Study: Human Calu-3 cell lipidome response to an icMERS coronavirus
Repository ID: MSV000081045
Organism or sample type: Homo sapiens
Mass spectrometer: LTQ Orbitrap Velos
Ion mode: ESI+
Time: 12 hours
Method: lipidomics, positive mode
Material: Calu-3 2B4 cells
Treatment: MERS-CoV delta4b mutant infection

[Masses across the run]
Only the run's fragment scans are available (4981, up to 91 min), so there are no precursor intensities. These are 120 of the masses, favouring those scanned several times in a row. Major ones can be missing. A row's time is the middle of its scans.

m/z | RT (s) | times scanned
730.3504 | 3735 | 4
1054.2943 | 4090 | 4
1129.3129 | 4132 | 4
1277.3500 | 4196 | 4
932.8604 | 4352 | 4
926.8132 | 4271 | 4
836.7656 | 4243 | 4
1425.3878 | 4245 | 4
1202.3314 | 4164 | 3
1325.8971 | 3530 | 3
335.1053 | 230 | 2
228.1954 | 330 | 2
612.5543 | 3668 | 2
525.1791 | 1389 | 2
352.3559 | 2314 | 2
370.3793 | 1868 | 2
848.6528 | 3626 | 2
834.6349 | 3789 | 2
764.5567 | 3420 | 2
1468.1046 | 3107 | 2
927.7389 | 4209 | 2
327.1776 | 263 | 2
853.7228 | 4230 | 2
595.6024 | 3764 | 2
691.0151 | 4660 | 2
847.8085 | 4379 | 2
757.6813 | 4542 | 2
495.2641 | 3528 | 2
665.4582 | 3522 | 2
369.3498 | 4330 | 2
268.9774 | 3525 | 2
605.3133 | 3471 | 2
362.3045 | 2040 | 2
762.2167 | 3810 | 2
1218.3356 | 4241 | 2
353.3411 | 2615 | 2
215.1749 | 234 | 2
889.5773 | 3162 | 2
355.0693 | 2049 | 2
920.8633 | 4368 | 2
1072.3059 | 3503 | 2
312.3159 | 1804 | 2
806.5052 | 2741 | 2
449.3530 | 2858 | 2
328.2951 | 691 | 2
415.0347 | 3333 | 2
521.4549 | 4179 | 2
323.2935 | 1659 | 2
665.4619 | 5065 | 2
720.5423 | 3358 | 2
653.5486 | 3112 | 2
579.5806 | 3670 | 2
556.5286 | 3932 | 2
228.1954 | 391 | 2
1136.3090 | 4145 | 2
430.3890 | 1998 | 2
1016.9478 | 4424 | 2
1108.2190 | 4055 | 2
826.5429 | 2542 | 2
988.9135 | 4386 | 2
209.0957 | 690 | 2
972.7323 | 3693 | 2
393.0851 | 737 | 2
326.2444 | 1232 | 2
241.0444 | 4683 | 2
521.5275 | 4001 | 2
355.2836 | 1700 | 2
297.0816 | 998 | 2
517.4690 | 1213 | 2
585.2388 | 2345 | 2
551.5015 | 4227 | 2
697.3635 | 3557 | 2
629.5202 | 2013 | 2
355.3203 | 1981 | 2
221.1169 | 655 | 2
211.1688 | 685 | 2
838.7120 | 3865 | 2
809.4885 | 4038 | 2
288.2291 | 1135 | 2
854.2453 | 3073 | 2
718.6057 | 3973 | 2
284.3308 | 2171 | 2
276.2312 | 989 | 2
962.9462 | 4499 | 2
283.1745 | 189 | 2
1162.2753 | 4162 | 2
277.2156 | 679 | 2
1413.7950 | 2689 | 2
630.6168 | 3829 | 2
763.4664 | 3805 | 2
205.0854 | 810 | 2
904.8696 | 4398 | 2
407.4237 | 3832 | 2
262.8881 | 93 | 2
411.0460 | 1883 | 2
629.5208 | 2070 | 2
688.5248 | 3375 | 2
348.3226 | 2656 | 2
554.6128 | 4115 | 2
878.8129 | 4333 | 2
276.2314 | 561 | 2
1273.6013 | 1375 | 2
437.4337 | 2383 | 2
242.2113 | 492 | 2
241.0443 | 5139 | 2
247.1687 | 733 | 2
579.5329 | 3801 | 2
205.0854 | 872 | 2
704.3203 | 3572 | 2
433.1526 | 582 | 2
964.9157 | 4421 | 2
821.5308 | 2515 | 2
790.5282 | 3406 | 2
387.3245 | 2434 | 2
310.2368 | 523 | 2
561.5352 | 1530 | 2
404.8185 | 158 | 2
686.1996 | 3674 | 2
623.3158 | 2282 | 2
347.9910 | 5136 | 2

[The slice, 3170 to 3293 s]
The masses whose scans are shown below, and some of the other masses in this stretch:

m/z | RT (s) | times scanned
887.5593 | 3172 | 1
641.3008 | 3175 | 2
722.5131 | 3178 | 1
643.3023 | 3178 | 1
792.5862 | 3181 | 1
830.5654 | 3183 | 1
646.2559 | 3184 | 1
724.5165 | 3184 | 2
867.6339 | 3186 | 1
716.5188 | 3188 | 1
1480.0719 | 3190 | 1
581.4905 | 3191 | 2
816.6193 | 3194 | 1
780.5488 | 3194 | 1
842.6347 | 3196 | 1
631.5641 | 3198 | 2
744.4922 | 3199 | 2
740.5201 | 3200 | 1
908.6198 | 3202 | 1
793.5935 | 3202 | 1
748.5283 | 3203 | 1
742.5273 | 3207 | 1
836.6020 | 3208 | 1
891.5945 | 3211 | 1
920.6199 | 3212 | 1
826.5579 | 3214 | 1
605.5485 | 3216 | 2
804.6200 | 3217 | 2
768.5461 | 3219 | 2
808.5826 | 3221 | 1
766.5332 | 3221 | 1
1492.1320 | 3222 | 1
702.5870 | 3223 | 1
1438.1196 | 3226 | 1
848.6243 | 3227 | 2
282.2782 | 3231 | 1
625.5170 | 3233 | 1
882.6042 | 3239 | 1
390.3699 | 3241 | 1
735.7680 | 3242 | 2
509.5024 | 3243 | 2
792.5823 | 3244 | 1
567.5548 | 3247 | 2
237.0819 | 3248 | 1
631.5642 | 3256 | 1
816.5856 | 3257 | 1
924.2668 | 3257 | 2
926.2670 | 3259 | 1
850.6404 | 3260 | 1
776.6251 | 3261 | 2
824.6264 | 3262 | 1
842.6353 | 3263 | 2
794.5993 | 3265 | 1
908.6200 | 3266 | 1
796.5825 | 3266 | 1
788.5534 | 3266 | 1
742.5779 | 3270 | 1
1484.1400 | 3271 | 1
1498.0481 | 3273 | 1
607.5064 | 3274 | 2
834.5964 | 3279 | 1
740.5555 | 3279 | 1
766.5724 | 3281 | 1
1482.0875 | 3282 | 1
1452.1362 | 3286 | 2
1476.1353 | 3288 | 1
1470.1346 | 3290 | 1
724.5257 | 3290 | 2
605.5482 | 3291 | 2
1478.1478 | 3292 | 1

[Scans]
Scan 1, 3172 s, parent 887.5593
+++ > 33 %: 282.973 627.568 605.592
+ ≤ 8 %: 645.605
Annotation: Best ion formula, uncertain: C45H85NaO13P+. This scan alone may not settle the call.

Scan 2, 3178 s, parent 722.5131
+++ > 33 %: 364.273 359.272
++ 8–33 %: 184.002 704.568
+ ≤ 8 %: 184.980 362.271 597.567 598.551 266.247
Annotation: Best ion formula, uncertain: C41H73NO7P+. This scan alone may not settle the call. (p = 0.72).
Assigned peaks: 359.272 C20H40O3P+

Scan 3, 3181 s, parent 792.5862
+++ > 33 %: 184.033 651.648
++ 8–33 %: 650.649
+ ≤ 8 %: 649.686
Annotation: Best ion formula, uncertain: C46H83NO7P+. Much of the strong signal is not assigned to this ion.

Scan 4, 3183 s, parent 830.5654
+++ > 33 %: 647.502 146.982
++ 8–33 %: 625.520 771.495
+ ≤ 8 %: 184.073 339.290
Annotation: Ion C46H82NNaO8P+, likely [M+Na]+ of C46H82NO8P; structure open. (p = 0.78). Likely class: Glycerophospholipids.
Assigned peaks: 146.982 C2H5NaO4P+; 771.495 C43H73NaO8P+ (loss of C3H9N)

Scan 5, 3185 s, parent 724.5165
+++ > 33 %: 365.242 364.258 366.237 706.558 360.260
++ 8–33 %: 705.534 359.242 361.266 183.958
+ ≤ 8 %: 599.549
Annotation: Best ion formula, uncertain: C41H73NO7P+. The selected precursor is its M+2 isotope peak.

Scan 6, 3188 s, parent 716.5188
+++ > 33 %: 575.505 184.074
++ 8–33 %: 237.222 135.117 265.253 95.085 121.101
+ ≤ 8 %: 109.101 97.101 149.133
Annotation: Composition C39H75NO8P+; not identified further. (p = 1.00).
Assigned peaks: 95.085 C7H11+; 97.101 C7H13+; 109.101 C8H13+; 121.101 C9H13+; 135.117 C10H15+; 149.133 C11H17+; 184.074 C5H15NO4P+; 237.222 C16H29O+; 265.253 C18H33O+; 575.505 C37H67O4+

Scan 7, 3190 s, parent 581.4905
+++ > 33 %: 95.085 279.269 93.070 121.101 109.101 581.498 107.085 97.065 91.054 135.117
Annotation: Ranked ion formulas (unconfirmed): C39H65O3+ 0.89. Top candidate: [M+H]+ of C39H64O3. If C39H65O3+: assigned product ions: 279.269 C19H35O+, 135.117 C10H15+, 121.101 C9H13+, 109.101 C8H13+, 107.085 C8H11+, 97.065 C6H9O+, 95.085 C7H11+, 93.070 C7H9+, 91.054 C7H7+.

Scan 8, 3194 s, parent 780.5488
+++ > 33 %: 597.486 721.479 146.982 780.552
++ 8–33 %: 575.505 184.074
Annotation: Ion C42H80NNaO8P+, likely [M+Na]+ of C42H80NO8P; structure open. (p = 0.83). Likely class: Glycerophospholipids.
Assigned peaks: 146.982 C2H5NaO4P+; 575.505 C37H67O4+; 721.479 C39H71NaO8P+ (loss of C3H9N); 780.552 precursor

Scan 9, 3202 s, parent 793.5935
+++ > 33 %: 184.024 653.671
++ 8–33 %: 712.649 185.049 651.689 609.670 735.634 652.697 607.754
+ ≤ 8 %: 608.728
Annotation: Best ion formula, uncertain: C46H83NO7P+. The selected precursor is its M+1 isotope peak.

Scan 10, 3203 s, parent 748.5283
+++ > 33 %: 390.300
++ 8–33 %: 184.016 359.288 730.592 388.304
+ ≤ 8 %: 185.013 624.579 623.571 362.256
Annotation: Best ion formula, uncertain: C43H75NO7P+. This scan alone may not settle the call. (p = 0.66).
Assigned peaks: 184.016 C7H7NO3P+; 390.300 C24H40NO3+

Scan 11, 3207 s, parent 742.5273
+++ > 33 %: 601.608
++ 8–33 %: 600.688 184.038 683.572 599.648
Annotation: Best ion formula, uncertain: C41H75NO8P+. The selected precursor is its M+2 isotope peak.

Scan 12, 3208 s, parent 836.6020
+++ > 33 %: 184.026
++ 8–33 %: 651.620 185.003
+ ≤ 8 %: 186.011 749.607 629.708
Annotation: Best ion formula, uncertain: C48H85NO8P+. The selected precursor is its M+2 isotope peak.

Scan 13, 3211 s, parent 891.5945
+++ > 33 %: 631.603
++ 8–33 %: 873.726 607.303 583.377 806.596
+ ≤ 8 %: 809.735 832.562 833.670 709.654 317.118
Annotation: Best ion formula, uncertain: C47H88O13P+. This ion alone may not settle the call. (p = 0.71).
Assigned peaks: 317.118 C21H17O3+; 583.377 C32H56O7P+; 631.603 C42H79O3+

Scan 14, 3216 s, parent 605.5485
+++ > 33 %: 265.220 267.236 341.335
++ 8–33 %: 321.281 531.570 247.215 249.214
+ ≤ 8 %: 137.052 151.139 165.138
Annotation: Composition C39H73O4+; not identified further. This scan alone may not settle the call. Much of the strong signal is not assigned to this ion.

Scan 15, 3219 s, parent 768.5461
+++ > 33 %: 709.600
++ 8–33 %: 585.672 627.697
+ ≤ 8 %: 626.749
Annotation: Best ion formula, uncertain: C41H80NNaO8P+. This scan alone may not settle the call. Much of the strong signal is not assigned to this ion.

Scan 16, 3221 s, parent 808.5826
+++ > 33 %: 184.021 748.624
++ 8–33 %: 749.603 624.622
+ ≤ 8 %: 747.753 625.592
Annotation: Best ion formula, uncertain: C46H83NO8P+.

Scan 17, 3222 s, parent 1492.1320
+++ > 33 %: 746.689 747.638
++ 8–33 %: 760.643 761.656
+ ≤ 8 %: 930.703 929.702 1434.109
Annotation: Best ion formula, uncertain: C82H161N2O16P2+. This ion alone may not settle the call. Much of the strong signal is not assigned to this ion.

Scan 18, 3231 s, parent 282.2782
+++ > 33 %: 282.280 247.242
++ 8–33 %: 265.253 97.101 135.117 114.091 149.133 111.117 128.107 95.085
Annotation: Tentatively the lipid FA 18:1 amide (C18H35NO, [M+H]+). (p = 0.61).
Assigned peaks: 95.085 C7H11+; 97.101 C7H13+; 111.117 C8H15+; 114.091 C6H12NO+; 128.107 C7H14NO+; 135.117 C10H15+; 149.133 C11H17+; 247.242 C18H31+ (loss of H2O + NH3); 265.253 C18H33O+ (loss of NH3); 282.280 precursor

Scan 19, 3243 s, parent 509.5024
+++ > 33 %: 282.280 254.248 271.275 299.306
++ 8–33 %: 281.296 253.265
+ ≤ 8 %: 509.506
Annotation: Composition C32H65N2O2+; not identified further. (p = 0.99). Likely class: Fatty Acyls.
Assigned peaks: 253.265 C16H33N2+; 254.248 C16H32NO+; 271.275 C16H35N2O+; 281.296 C18H37N2+; 282.280 C18H36NO+; 299.306 C18H39N2O+; 509.506 precursor

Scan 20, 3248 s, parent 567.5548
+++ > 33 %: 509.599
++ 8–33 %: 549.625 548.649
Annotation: Likely inorganic or metal-containing ion. This scan alone may not settle the call. (p = 0.78)

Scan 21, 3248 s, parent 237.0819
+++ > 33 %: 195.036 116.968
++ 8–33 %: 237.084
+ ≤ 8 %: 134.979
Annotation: Likely inorganic or metal-containing ion. (p = 0.93)

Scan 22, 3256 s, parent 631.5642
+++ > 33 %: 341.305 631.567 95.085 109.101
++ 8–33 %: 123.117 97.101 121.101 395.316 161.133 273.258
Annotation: Ion C41H75O4+, likely [M+H-H2O]+ of C41H76O5; structure open. (p = 0.91). Likely class: Glycerolipids.
Assigned peaks: 95.085 C7H11+; 97.101 C7H13+; 109.101 C8H13+; 121.101 C9H13+; 123.117 C9H15+; 161.133 C12H17+; 273.258 C20H33+; 341.305 C21H41O3+; 395.316 C24H43O4+; 631.567 precursor

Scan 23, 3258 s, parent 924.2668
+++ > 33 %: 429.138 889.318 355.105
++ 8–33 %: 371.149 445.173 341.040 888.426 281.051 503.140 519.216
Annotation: Likely siloxane background ion. This scan alone may not settle the call. (p = 0.93)

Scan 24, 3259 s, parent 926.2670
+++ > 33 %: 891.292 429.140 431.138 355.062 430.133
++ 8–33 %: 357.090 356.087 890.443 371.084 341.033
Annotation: Likely siloxane background ion. This scan alone may not settle the call. (p = 0.93)

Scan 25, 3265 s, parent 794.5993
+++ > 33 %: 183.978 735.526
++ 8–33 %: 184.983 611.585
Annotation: Best ion formula, uncertain: C46H85NO7P+. This scan alone may not settle the call.

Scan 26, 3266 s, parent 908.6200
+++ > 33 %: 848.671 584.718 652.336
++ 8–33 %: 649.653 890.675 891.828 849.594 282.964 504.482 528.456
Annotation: Best ion formula, uncertain: C47H91NO13P+. Much of the strong signal is not assigned to this ion.

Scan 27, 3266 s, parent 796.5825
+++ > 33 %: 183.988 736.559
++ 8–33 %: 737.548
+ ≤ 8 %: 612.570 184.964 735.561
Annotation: Best ion formula, uncertain: C45H83NO8P+. This scan alone may not settle the call.

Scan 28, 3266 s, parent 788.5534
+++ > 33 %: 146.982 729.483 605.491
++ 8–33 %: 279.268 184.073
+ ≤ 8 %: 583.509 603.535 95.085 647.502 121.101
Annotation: Probably PC O-36:5, C44H80NO7P, as [M+Na]+. (p = 0.78).
Assigned peaks: 95.085 C7H11+; 121.101 C9H13+; 146.982 C2H5NaO4P+; 279.268 C19H35O+; 729.483 C41H71NaO7P+ (loss of C3H9N)

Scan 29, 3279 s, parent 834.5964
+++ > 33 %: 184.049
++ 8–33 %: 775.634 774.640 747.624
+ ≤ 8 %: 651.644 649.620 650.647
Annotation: Best ion formula, uncertain: C48H85NO8P+. This scan alone may not settle the call. (p = 0.77).
Assigned peaks: 651.644 C46H83O+

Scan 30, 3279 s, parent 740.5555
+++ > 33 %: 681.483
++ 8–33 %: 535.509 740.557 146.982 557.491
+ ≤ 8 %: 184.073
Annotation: Tentatively the lipid PC O-32:1 (C40H80NO7P, [M+Na]+). (p = 0.55).
Assigned peaks: 146.982 C2H5NaO4P+; 681.483 C37H71NaO7P+ (loss of C3H9N); 740.557 precursor

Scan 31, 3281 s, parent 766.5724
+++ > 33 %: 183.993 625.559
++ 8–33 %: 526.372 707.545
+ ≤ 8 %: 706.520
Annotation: Best ion formula, uncertain: C44H81NO7P+. (p = 0.72). Likely class: Glycerophospholipids.
Assigned peaks: 183.993 C7H5O4P+•; 706.520 C41H73NO6P+ (loss of C3H8O)

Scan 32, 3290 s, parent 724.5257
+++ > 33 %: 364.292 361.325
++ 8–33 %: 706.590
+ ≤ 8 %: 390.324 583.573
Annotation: Best ion formula, uncertain: C41H75NO7P+. This scan alone may not settle the call.

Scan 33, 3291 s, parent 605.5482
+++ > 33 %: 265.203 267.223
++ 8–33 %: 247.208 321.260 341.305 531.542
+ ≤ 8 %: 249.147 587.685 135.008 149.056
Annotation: Composition C39H73O4+; not identified further. This scan alone may not settle the call. Much of the strong signal is not assigned to this ion.

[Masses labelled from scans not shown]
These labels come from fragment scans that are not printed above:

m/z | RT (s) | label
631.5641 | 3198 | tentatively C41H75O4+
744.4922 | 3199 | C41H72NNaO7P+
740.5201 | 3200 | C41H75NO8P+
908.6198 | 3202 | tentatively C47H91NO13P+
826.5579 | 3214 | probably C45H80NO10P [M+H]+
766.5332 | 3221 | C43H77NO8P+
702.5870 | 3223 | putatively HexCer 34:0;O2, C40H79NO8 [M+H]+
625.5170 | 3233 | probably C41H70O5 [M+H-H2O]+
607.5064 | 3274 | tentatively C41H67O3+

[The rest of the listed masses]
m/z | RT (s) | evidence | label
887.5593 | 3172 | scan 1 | tentatively C45H85NaO13P+
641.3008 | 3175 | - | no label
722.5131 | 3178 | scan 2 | tentatively C41H73NO7P+
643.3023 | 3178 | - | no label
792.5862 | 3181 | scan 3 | tentatively C46H83NO7P+ (the spectrum may be mixed)
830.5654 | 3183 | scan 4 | probably C46H82NO8P [M+Na]+
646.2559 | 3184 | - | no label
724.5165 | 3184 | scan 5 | perhaps an isotope peak of C41H73NO7P+
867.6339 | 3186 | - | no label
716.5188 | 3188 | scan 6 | C39H75NO8P+
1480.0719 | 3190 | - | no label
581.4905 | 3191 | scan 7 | no label
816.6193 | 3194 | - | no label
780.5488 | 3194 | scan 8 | probably C42H80NO8P [M+Na]+
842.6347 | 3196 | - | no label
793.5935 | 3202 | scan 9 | perhaps an isotope peak of C46H83NO7P+
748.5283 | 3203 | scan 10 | tentatively C43H75NO7P+
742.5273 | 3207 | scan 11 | perhaps an isotope peak of C41H75NO8P+
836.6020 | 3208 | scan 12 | perhaps an isotope peak of C48H85NO8P+
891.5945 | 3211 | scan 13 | tentatively C47H88O13P+
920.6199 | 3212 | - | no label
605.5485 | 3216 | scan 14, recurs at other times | probably C39H73O4+ (the spectrum may be mixed) (perhaps background, or a peak's tail)
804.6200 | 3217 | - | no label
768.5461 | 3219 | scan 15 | tentatively C41H80NNaO8P+ (the spectrum may be mixed)
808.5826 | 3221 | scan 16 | tentatively C46H83NO8P+
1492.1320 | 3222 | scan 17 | tentatively C82H161N2O16P2+ (the spectrum may be mixed)
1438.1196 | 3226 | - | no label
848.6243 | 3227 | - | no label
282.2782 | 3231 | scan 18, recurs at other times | tentatively FA 18:1 amide, C18H35NO [M+H]+, usually a lab contaminant (perhaps background, or a peak's tail)
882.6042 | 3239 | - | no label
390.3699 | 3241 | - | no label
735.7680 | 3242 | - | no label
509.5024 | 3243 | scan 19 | C32H65N2O2+
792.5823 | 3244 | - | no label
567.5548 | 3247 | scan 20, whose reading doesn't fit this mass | no label
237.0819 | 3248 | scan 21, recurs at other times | probably an inorganic or metal-containing ion (perhaps background, or a peak's tail)
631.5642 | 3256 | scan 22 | probably C41H76O5 [M+H-H2O]+
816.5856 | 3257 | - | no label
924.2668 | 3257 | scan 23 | probably a siloxane background ion
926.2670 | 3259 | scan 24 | probably a siloxane background ion
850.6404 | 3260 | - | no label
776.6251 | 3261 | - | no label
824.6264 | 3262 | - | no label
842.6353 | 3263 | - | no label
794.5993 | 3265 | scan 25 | tentatively C46H85NO7P+
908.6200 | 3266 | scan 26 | tentatively C47H91NO13P+ (the spectrum may be mixed)
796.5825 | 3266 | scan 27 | tentatively C45H83NO8P+
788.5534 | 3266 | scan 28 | likely PC O-36:5, C44H80NO7P [M+Na]+
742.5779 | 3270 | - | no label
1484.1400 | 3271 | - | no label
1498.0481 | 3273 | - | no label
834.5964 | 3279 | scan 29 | tentatively C48H85NO8P+
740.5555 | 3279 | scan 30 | tentatively PC O-32:1, C40H80NO7P [M+Na]+
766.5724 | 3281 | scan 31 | tentatively C44H81NO7P+
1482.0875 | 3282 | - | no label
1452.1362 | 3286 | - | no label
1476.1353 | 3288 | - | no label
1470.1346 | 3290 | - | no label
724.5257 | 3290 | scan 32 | tentatively C41H75NO7P+
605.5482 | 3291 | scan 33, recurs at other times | probably C39H73O4+ (the spectrum may be mixed) (perhaps background, or a peak's tail)
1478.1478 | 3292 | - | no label